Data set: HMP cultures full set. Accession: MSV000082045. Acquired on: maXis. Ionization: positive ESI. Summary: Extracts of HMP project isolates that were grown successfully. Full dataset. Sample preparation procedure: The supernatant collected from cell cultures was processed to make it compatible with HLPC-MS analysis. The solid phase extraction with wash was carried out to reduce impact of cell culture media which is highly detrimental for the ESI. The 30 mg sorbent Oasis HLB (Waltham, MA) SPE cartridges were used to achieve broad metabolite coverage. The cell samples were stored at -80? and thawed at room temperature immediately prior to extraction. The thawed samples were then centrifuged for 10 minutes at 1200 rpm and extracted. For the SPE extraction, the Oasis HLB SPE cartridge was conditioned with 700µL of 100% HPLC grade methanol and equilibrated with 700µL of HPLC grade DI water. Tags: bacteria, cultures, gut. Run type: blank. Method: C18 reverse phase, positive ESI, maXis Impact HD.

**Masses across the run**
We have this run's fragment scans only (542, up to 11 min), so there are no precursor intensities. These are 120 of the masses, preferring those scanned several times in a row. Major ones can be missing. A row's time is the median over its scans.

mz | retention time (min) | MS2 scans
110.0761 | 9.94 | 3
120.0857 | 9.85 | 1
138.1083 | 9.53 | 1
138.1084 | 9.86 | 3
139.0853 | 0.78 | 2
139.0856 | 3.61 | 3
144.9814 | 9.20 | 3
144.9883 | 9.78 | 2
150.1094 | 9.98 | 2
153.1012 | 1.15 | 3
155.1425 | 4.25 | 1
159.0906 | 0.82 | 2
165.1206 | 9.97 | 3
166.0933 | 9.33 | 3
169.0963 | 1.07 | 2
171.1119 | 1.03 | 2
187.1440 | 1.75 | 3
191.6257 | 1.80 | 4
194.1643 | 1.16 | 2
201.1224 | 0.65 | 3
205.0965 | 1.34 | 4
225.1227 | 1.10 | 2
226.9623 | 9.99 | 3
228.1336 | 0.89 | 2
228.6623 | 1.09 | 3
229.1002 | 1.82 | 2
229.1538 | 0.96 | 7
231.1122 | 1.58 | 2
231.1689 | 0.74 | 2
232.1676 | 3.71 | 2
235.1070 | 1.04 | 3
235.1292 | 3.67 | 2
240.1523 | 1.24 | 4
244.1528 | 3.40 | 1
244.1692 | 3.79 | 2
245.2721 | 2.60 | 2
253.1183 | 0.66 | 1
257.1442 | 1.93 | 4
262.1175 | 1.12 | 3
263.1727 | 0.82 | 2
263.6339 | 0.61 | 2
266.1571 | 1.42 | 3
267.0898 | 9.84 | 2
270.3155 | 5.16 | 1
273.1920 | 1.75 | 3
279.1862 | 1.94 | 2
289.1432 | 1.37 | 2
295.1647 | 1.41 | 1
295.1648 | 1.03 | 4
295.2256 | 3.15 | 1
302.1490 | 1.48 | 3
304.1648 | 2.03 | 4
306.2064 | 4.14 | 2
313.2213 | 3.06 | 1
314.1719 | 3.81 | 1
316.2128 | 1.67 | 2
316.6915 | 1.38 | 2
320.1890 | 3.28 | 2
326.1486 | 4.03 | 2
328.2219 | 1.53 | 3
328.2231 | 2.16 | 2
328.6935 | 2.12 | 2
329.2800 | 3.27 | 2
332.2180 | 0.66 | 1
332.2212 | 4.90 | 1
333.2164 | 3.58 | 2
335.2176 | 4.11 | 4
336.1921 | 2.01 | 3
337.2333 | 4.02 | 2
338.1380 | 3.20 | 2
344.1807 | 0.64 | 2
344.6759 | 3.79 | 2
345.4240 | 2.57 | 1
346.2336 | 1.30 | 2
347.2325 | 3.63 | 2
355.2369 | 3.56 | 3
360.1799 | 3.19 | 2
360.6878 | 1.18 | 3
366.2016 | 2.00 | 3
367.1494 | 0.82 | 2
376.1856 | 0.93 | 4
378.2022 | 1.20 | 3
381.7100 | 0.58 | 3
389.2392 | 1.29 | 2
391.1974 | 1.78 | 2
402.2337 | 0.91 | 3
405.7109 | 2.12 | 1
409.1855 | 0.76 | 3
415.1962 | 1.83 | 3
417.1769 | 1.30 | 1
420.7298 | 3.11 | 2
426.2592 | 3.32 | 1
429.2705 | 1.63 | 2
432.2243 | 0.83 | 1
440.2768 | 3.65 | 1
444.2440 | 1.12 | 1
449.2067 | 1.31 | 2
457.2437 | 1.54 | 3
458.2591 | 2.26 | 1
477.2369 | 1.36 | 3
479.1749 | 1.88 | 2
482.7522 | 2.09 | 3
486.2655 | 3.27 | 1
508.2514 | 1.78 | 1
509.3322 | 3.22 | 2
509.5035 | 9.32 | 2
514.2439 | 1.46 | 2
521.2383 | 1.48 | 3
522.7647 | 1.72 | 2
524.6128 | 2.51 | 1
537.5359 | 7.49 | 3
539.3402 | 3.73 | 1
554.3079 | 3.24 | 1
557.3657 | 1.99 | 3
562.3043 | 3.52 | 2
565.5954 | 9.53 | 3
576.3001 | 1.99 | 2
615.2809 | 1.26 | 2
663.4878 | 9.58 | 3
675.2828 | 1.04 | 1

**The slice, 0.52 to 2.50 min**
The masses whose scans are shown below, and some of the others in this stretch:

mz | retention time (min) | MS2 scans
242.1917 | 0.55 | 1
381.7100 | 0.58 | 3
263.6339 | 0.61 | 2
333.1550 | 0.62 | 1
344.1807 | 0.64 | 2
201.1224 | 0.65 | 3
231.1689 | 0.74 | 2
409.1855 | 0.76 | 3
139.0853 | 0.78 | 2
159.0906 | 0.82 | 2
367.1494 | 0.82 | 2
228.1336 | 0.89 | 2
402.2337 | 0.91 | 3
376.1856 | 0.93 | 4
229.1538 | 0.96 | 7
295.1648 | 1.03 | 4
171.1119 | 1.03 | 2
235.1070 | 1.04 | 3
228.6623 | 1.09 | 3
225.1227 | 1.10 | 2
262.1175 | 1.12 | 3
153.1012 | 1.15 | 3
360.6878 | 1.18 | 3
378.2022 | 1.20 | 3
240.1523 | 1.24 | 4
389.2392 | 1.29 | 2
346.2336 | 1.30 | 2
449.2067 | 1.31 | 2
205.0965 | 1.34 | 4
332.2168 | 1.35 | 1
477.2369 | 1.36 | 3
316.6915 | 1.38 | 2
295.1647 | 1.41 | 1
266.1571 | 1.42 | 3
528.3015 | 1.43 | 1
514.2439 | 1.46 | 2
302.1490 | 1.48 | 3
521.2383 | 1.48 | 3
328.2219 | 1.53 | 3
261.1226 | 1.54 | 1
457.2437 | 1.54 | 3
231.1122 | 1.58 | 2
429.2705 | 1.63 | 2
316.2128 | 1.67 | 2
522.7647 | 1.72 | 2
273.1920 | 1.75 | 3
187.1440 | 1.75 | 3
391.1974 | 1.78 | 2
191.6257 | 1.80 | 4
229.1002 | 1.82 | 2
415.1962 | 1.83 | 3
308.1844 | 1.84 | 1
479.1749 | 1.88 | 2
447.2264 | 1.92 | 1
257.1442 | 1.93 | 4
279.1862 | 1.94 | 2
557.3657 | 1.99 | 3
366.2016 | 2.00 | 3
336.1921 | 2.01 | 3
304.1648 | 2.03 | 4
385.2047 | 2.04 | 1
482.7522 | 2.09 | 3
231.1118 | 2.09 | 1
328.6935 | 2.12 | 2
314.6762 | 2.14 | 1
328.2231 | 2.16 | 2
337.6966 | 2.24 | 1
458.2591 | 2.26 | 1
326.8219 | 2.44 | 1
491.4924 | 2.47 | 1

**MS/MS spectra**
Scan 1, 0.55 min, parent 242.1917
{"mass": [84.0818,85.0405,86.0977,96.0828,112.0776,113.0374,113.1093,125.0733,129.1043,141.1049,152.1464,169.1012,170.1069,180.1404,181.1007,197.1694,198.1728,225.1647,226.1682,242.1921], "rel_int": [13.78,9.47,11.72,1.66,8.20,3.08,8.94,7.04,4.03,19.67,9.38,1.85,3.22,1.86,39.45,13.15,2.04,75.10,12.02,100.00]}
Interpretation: Mass differences fit NH3 to 225.1647, CH3NO to 197.1694.

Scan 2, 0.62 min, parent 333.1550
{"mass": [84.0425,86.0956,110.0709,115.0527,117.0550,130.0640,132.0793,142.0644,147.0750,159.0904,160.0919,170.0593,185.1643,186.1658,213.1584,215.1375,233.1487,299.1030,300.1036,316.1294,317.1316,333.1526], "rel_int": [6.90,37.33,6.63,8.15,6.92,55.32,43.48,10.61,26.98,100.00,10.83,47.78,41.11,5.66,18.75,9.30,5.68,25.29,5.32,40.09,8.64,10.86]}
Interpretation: Tentatively tryptophylglutamine, NC(=O)CCC(NC(=O)C(N)Cc1c[nH]c2ccccc12)C(=O)O or a related isomer (C16H20N4O4, [M+H]+). Estimated probability 0.52. Class: Carboxylic acids and derivatives.
Annotated peaks:
86.0956 C5H12N+
110.0709 C5H8N3+
115.0527 C9H7+
130.0640 C9H8N+
132.0793 C9H10N+
142.0644 C10H8N+
147.0750 C5H11N2O3+
159.0904 C10H11N2+
170.0593 C11H8NO+
333.1526 C16H21N4O4+ (precursor)

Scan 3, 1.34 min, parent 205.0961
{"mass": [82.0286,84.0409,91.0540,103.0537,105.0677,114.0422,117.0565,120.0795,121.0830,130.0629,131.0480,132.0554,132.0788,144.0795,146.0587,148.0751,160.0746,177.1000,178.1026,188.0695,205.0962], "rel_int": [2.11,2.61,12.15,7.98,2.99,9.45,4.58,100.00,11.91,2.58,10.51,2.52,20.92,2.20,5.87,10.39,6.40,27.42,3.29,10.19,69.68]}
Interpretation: Composition C11H13N2O2+; not identified further. Estimated probability 1.00. Class: Carboxylic acids and derivatives.
Annotated peaks:
91.0540 C7H7+
103.0537 C8H7+
120.0795 C8H10N+ (C3H3NO2 lost)
131.0480 C9H7O+ (C2H6N2O lost)
132.0788 C9H10N+ (C2H3NO2 lost)
146.0587 C9H8NO+ (C2H5NO lost)
148.0751 C9H10NO+ (C2H3NO lost)
160.0746 C10H10NO+ (CH3NO lost)
177.1000 C10H13N2O+ (CO lost)
188.0695 C11H10NO2+ (NH3 lost)
205.0962 C11H13N2O2+ (precursor)

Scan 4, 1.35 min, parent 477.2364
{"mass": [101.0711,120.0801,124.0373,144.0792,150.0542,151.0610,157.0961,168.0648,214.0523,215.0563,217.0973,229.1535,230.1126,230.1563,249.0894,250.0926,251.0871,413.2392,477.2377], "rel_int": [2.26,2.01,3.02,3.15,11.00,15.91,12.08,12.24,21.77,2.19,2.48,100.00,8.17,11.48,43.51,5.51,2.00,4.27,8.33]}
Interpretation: Likely formula C20H36N4O7S ([M+H]+, ion C20H37N4O7S+). Estimated probability 0.91.
Possible structures for C20H36N4O7S [M+H]+ (probability):
CCC(C)C(NC(=O)C1CCCN1C(=O)C(CCS(C)=O)NC(=O)C(N)C(C)O)C(=O)O (in silico), p=8%
CC(C)CC(NC(=O)C1CCCN1C(=O)C(CCS(C)=O)NC(=O)C(N)C(C)O)C(=O)O (in silico), p=3%
not listed, p=89%
Annotated peaks:
150.0542 C8H8NO2+
151.0610 C6H7N4O+
157.0961 C7H13N2O2+
168.0648 C8H10NO3+
214.0523 C9H12NO3S+
229.1535 C11H21N2O3+
230.1126 C9H16N3O4+
477.2377 C20H37N4O7S+ (precursor)

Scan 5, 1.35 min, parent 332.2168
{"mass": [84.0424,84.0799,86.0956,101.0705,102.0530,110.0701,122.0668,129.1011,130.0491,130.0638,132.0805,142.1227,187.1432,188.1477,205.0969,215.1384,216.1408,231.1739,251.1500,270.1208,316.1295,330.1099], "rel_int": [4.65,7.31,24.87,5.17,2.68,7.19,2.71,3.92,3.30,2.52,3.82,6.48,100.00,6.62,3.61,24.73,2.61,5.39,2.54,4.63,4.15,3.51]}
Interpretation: Likely formula C15H29N3O5 ([M+H]+, ion C15H30N3O5+). Estimated probability 0.94.
Possible structures for C15H29N3O5 [M+H]+ (probability):
Thr-Leu-Val, CC(C)CC(NC(=O)C(N)C(C)O)C(=O)NC(C(=O)O)C(C)C, p=16%
Thr-Ile-Val, CCC(C)C(NC(=O)C(N)C(C)O)C(=O)NC(C(=O)O)C(C)C, p=11%
not listed, p=73%
Annotated peaks:
84.0799 C5H10N+
86.0956 C5H12N+
101.0705 C4H9N2O+
110.0701 C5H8N3+
142.1227 C8H16NO+
187.1432 C9H19N2O2+
215.1384 C10H19N2O3+

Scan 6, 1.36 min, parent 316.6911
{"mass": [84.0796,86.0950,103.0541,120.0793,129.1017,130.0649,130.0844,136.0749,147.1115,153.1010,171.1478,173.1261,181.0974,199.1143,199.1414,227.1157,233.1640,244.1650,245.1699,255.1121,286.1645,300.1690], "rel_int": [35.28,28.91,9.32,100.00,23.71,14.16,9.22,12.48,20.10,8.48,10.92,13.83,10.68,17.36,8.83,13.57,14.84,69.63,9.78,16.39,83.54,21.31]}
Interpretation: Fragments with one fitting formula: 103.0541 C8H7+, 86.0950 C5H12N+, 84.0796 C5H10N+. Possible markers: 86.0950 (leucine or isoleucine immonium), 84.0796 (lysine or pipecolate immonium).

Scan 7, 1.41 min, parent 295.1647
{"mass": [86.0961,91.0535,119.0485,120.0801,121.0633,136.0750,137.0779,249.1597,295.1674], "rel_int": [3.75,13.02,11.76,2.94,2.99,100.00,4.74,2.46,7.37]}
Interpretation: H-Tyr-Leu-OH, C15H22N2O4, [M+H]+, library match (level 2). SMILES CC(C)CC(NC(=O)C(N)Cc1ccc(O)cc1)C(=O)O Ambiguous: H-Tyr-Ile-OH (CCC(C)C(NC(=O)C(N)Cc1ccc(O)cc1)C(=O)O) fits too.
Annotated peaks:
86.0961 C5H12N+
91.0535 C7H7+
119.0485 C8H7O+
121.0633 C8H9O+
136.0750 C8H10NO+

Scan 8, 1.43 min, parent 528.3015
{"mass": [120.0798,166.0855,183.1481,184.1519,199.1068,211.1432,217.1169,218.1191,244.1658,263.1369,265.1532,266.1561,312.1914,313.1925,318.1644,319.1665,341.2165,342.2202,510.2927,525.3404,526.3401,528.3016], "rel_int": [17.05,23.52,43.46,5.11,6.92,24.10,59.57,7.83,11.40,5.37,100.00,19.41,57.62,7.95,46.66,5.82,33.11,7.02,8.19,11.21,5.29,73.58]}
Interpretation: Likely formula C24H41N5O8 ([M+H]+, ion C24H42N5O8+). Estimated probability 0.99. Class: Polypeptides.
Annotated peaks:
120.0798 C8H10N+
166.0855 C9H12NO2+
183.1481 C10H19N2O+
199.1068 C9H15N2O3+
211.1432 C11H19N2O2+
217.1169 C9H17N2O4+
263.1369 C14H19N2O3+
265.1532 C14H21N2O3+
318.1644 C13H24N3O6+
528.3016 C24H42N5O8+ (precursor)

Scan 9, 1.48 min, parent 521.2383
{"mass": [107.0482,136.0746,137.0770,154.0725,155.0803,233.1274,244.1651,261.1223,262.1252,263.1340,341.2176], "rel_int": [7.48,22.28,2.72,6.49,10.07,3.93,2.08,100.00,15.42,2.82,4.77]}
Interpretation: Composition C28H33N4O6+; not identified further. Estimated probability 1.00. Class: Carboxylic acids and derivatives.
Annotated peaks:
107.0482 C7H7O+
136.0746 C8H10NO+
155.0803 C7H11N2O2+
261.1223 C14H17N2O3+

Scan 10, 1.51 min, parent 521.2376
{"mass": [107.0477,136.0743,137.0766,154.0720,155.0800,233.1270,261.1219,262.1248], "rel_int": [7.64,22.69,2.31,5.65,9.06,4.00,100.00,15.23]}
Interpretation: Composition C28H33N4O6+; not identified further. Estimated probability 1.00. Class: Carboxylic acids and derivatives.
Annotated peaks:
107.0477 C7H7O+
136.0743 C8H10NO+
155.0800 C7H11N2O2+
233.1270 C13H17N2O2+
261.1219 C14H17N2O3+

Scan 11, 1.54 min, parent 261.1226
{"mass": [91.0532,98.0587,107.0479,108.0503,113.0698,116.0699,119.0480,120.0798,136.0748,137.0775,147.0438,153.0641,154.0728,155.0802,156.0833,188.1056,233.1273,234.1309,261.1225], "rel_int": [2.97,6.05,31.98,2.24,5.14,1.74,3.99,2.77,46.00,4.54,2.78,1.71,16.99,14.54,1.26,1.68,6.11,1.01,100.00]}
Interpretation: cyclo(tyrosyl-prolyl), C14H16N2O3, [M+H]+, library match (level 2). SMILES C(c1ccc(O)cc1)C1N=C(O)C2CCCN2C1=O. Class: Carboxylic acids and derivatives.
Annotated peaks:
91.0532 C7H7+ benzyl/tropylium
98.0587 C5H8NO+
107.0479 C7H7O+ hydroxybenzyl
113.0698 C5H9N2O+
119.0480 C8H7O+
136.0748 C8H10NO+ tyrosine immonium
147.0438 C9H7O2+
153.0641 C7H9N2O2+ (*C1N=C(O)C2CCCN2C1=O)
154.0728 C7H10N2O2+•
155.0802 C7H11N2O2+ (*C1N=C(O)C2CCCN2C1=O)
188.1056 C12H14NO+ (C2H3NO2 lost)
233.1273 C13H17N2O2+ (CO lost)
261.1225 C14H17N2O3+ (precursor)

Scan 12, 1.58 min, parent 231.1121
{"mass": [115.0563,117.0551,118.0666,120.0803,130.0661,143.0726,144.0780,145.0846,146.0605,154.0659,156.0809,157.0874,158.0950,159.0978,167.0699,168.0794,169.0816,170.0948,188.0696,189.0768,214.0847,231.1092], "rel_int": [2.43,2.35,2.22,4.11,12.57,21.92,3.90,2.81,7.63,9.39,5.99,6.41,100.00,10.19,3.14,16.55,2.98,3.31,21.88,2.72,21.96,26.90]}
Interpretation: Neutral formula C13H14N2O2 ([M+H]+); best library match Tetrahydroharman-3-carboxylic acid, SMILES c1cccc2[nH]c3c(c12)CC(C(=O)O)NC3C. Class: Harmala alkaloids.
Annotated peaks:
143.0726 C10H9N+•
158.0950 C11H12N+ (C2H3NO2 lost)
168.0794 C12H10N+ (CH5NO2 lost)
170.0948 C12H12N+ (CH3NO2 lost)
188.0696 C11H10NO2+ (C2H5N lost)
214.0847 C13H12NO2+ (NH3 lost)
231.1092 C13H15N2O2+ (precursor)

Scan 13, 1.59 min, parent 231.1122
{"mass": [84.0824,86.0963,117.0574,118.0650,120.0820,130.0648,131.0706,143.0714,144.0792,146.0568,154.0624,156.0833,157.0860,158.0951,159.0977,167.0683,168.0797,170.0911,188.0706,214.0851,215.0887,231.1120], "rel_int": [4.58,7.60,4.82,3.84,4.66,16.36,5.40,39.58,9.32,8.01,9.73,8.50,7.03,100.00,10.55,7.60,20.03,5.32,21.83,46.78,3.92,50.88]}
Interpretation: Tentative: Tetrahydroharman-3-carboxylic acid (C13H14N2O2, [M+H]+), CC1NC(C(=O)O)Cc2c1[nH]c1ccccc21, or a close isomer.
Annotated peaks:
118.0650 C8H8N+
130.0648 C9H8N+
143.0714 C10H9N+•
144.0792 C10H10N+ (C3H5NO2 lost)
158.0951 C11H12N+ (C2H3NO2 lost)
168.0797 C12H10N+ (CH5NO2 lost)
214.0851 C13H12NO2+ (NH3 lost)
231.1120 C13H15N2O2+ (precursor)

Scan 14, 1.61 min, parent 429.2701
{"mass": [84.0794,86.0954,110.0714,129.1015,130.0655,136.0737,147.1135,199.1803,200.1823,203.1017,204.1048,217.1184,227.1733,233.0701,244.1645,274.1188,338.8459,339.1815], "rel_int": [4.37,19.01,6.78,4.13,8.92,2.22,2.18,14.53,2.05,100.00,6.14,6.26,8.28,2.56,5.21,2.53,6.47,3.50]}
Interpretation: Likely formula C20H36N4O6 ([M+H]+, ion C20H37N4O6+). Estimated probability 0.96. Class: Polypeptides.
Annotated peaks:
84.0794 C5H10N+
86.0954 C5H12N+
129.1015 C6H13N2O+
199.1803 C11H23N2O+
203.1017 C8H15N2O4+
227.1733 C12H23N2O2+
244.1645 C11H22N3O3+

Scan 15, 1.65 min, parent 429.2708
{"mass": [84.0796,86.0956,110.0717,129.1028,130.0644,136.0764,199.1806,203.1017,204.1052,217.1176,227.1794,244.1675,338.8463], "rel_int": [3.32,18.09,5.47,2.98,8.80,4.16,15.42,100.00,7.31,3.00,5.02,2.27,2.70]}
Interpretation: Likely formula C20H36N4O6 ([M+H]+, ion C20H37N4O6+). Estimated probability 0.97. Class: Polypeptides.
Annotated peaks:
86.0956 C5H12N+
130.0644 C9H8N+
203.1017 C8H15N2O4+

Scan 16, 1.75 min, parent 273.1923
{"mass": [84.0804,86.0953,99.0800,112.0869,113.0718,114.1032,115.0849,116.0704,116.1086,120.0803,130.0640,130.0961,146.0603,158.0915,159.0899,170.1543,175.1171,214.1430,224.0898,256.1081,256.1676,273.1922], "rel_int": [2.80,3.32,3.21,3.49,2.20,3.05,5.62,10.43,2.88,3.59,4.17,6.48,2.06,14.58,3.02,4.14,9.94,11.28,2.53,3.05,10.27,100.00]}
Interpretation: Likely formula C12H24N4O3 ([M+H]+, ion C12H25N4O3+). Estimated probability 0.94. Class: Carboxylic acids and derivatives.
Annotated peaks:
84.0804 C5H10N+
86.0953 C5H12N+
99.0800 C6H11O+
112.0869 C5H10N3+
115.0849 C5H11N2O+
116.0704 C5H10NO2+
120.0803 C8H10N+
130.0640 C9H8N+
130.0961 C5H12N3O+
158.0915 C6H12N3O2+
159.0899 C10H11N2+
175.1171 C6H15N4O2+ (C6H10O lost)
214.1430 C11H20NO3+ (CH5N3 lost)
273.1922 C12H25N4O3+ (precursor)

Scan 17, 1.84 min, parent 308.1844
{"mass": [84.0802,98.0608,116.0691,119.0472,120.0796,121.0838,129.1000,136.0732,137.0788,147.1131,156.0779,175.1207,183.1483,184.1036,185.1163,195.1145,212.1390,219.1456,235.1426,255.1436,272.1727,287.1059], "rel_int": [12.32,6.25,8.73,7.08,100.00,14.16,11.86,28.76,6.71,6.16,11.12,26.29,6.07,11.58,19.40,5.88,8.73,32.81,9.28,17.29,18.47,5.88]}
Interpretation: Fragments with one fitting formula: 120.0796 C8H10N+, 116.0691 C5H10NO2+, 84.0802 C5H10N+. Possible markers: 120.0796 (phenylalanine immonium). Formula candidates: C17H26NO4+ 0.32.

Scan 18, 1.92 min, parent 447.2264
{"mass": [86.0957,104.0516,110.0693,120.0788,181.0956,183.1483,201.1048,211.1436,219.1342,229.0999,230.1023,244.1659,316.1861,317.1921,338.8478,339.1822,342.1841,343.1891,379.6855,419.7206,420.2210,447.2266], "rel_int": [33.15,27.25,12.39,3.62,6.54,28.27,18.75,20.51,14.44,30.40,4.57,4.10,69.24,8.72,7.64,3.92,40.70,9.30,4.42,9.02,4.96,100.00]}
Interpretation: Likely formula C19H34N4O6S ([M+H]+, ion C19H35N4O6S+). Estimated probability 0.99.
Possible structures for C19H34N4O6S [M+H]+ (probability):
CSCCC(N)C(=O)N1CCCC1C(=O)NC(CC(C)C)C(=O)NC(CO)C(=O)O (in silico), p=8%
CCC(C)C(NC(=O)C1CCCN1C(=O)C(N)CCSC)C(=O)NC(CO)C(=O)O (in silico), p=7%
not listed, p=85%
Annotated peaks:
86.0957 C5H12N+
104.0516 C4H10NS+
110.0693 C5H8N3+
120.0788 C8H10N+
181.0956 C9H13N2O2+
183.1483 C10H19N2O+
201.1048 C9H17N2OS+
211.1436 C11H19N2O2+
219.1342 C12H17N3O+•
342.1841 C16H28N3O3S+
447.2266 C19H35N4O6S+ (precursor)

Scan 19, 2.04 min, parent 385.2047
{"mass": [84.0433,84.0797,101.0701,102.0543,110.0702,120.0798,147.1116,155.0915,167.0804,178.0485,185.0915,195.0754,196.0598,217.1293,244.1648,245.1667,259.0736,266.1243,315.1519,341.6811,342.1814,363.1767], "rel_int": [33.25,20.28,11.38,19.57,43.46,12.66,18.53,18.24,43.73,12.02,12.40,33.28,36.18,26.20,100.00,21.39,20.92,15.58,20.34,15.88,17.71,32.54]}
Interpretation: Fragments with one fitting formula: 120.0798 C8H10N+, 102.0543 C4H8NO2+, 101.0701 C4H9N2O+, 84.0797 C5H10N+, 84.0433 C4H6NO+. Possible markers: 84.0797 (lysine or pipecolate immonium), 84.0433 (glutamate or glutamine fragment).

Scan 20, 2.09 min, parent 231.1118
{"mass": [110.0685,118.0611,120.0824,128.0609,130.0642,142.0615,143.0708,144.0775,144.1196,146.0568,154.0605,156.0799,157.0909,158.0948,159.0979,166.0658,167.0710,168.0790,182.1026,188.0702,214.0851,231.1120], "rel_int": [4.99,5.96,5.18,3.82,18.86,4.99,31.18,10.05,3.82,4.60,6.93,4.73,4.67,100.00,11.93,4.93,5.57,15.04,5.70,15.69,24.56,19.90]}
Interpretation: [M+H]+ of C13H14N2O2. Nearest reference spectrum Tetrahydroharman-3-carboxylic acid, CC1NC(C(=O)O)Cc2c1[nH]c1ccccc21; the fit is partial, so an isomer is as likely.
Annotated peaks:
130.0642 C9H8N+
143.0708 C10H9N+•
156.0799 C11H10N+ (C2H5NO2 lost)
158.0948 C11H12N+ (C2H3NO2 lost)
168.0790 C12H10N+ (CH5NO2 lost)
188.0702 C11H10NO2+ (C2H5N lost)
214.0851 C13H12NO2+ (NH3 lost)
231.1120 C13H15N2O2+ (precursor)

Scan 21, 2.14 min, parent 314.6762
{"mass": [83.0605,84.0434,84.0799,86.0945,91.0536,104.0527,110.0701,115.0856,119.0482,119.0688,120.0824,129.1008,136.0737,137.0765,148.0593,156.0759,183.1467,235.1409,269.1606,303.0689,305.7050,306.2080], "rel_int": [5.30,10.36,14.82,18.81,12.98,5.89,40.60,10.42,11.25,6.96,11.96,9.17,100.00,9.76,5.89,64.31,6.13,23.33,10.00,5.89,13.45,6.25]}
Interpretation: Fragments with one fitting formula: 91.0536 C7H7+, 86.0945 C5H12N+, 84.0799 C5H10N+, 84.0434 C4H6NO+, 83.0605 C4H7N2+. Possible markers: 86.0945 (leucine or isoleucine immonium).

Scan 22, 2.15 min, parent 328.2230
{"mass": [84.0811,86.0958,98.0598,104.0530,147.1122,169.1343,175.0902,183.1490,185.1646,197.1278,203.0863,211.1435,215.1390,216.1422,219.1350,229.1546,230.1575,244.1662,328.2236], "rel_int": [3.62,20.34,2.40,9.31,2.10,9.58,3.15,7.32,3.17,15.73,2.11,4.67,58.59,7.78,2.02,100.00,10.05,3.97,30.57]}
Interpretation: Likely formula C16H29N3O4 ([M+H]+, ion C16H30N3O4+). Estimated probability 0.95. Class: Carboxylic acids and derivatives.
Possible structures for C16H29N3O4 [M+H]+ (probability):
Diprotin B, CC(C)CC(NC(=O)C1CCCN1C(=O)C(N)C(C)C)C(=O)O, p=50%
CCC(C)C(NC(=O)C1CCCN1C(=O)C(N)C(C)C)C(=O)O, p=31%
not listed, p=19%
Annotated peaks:
86.0958 C5H12N+
183.1490 C10H19N2O+
197.1278 C10H17N2O2+
211.1435 C11H19N2O2+
215.1390 C13H17N3+•
229.1546 C11H21N2O3+ (C5H9NO lost)
328.2236 C16H30N3O4+ (precursor)

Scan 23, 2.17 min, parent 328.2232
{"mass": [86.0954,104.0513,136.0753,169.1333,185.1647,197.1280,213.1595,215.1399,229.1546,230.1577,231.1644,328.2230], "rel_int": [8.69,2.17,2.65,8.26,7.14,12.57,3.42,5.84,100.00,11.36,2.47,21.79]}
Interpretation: Likely formula C16H29N3O4 ([M+H]+, ion C16H30N3O4+). Estimated probability 0.98. Class: Carboxylic acids and derivatives.
Possible structures for C16H29N3O4 [M+H]+ (probability):
Diprotin B, CC(C)CC(NC(=O)C1CCCN1C(=O)C(N)C(C)C)C(=O)O, p=50%
CCC(C)C(NC(=O)C1CCCN1C(=O)C(N)C(C)C)C(=O)O, p=31%
not listed, p=19%
Annotated peaks:
86.0954 C5H12N+
169.1333 C9H17N2O+
185.1647 C10H21N2O+
197.1280 C10H17N2O2+
328.2230 C16H30N3O4+ (precursor)

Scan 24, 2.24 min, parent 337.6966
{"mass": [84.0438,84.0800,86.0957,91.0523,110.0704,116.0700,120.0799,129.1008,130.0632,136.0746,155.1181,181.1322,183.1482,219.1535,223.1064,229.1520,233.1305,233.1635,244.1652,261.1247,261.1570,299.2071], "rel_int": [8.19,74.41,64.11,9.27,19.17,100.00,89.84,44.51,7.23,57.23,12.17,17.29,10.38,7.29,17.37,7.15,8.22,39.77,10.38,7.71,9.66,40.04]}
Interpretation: Fragments with one fitting formula: 120.0799 C8H10N+, 116.0700 C5H10NO2+, 86.0957 C5H12N+, 84.0800 C5H10N+, 84.0438 C4H6NO+. Possible markers: 120.0799 (phenylalanine immonium), 86.0957 (leucine or isoleucine immonium), 84.0800 (lysine or pipecolate immonium).

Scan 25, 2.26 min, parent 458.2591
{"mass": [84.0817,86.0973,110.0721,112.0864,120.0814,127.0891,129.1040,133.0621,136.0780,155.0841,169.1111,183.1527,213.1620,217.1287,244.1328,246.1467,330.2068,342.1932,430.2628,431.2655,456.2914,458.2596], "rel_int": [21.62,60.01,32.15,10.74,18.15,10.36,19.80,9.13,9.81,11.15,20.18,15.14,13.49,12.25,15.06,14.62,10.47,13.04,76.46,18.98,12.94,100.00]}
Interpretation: Mass differences fit CO to 430.2628. Fragments with one fitting formula: 155.0841 C12H11+.

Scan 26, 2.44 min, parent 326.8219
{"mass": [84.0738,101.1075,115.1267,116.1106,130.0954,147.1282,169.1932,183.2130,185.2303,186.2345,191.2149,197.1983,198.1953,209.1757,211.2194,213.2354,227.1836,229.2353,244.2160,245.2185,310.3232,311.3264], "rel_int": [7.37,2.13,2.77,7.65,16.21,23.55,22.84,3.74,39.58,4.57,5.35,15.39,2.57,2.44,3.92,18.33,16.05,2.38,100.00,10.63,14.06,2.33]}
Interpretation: No annotation.

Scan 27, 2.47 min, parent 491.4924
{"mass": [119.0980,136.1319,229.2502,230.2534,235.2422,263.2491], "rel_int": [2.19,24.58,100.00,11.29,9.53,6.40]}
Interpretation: Formula candidates: C32H63N2O+ 0.11.

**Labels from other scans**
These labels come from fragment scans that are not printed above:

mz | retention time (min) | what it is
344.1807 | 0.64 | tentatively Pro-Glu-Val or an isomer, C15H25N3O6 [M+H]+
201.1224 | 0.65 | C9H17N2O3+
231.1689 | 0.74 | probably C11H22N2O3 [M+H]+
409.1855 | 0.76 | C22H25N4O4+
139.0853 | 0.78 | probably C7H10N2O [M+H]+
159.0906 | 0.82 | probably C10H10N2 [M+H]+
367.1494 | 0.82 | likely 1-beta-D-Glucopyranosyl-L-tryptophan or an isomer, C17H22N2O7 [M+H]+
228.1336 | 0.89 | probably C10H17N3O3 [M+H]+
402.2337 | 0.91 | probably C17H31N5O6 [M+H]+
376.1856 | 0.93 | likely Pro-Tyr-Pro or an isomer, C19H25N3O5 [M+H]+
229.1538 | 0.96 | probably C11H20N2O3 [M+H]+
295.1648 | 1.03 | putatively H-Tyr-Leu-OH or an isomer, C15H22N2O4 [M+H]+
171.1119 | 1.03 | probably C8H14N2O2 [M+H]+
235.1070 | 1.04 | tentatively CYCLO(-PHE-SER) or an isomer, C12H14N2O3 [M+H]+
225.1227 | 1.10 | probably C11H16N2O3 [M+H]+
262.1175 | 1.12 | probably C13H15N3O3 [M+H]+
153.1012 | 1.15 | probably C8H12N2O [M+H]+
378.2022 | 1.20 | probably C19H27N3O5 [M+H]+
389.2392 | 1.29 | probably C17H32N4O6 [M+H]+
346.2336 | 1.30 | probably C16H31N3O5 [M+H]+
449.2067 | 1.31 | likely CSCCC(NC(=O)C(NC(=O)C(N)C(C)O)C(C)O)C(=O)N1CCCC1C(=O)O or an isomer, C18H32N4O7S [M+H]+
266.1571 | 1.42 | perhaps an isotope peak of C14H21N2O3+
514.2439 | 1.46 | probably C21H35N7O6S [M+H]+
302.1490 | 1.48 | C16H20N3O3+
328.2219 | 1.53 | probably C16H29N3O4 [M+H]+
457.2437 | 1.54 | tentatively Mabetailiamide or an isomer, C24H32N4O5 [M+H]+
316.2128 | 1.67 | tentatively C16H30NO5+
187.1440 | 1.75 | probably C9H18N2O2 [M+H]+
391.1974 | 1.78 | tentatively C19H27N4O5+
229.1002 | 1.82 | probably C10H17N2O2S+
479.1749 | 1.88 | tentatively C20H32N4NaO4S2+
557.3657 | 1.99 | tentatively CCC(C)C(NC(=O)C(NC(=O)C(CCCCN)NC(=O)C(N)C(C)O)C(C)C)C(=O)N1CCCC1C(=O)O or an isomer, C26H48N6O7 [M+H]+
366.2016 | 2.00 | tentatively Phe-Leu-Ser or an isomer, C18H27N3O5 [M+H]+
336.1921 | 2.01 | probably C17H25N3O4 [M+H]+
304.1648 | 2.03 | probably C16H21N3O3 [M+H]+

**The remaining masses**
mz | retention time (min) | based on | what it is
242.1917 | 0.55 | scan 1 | unknown
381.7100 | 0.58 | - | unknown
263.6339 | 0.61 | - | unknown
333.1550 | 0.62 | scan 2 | tentatively tryptophylglutamine or an isomer, C16H20N4O4 [M+H]+
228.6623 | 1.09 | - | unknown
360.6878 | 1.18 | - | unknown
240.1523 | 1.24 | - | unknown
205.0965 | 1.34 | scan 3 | C11H13N2O2+
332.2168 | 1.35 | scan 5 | probably C15H29N3O5 [M+H]+
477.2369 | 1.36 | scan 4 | probably C20H36N4O7S [M+H]+
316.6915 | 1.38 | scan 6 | unknown
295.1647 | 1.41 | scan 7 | putatively H-Tyr-Leu-OH or an isomer, C15H22N2O4 [M+H]+
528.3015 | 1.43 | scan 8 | probably C24H41N5O8 [M+H]+
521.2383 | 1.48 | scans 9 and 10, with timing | probably [2M+H]+ of the molecule that gives 261.1226 (putatively cyclo(tyrosyl-prolyl))
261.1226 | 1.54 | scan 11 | putatively cyclo(tyrosyl-prolyl), C14H16N2O3 [M+H]+
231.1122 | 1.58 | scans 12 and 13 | putatively Tetrahydroharman-3-carboxylic acid, C13H14N2O2 [M+H]+
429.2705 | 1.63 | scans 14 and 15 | probably C20H36N4O6 [M+H]+
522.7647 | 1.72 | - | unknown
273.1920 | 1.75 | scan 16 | probably C12H24N4O3 [M+H]+
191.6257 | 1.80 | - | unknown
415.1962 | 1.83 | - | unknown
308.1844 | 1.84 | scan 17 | unknown
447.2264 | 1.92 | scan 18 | probably C19H34N4O6S [M+H]+
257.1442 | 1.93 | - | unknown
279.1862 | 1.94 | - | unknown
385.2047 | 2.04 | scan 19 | unknown
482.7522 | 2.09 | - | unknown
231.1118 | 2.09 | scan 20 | tentatively Tetrahydroharman-3-carboxylic acid or an isomer, C13H14N2O2 [M+H]+
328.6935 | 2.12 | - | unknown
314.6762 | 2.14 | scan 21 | unknown
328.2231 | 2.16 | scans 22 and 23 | probably C16H29N3O4 [M+H]+
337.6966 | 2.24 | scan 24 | unknown
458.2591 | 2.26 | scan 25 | unknown
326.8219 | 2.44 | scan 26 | unknown
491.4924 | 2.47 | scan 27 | unknown

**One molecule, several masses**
- At 1.54 min, 2 masses probably come from one molecule, putatively cyclo(tyrosyl-prolyl) (C14H16N2O3): 261.1226 [M+H]+ and 521.2383 [2M+H]+.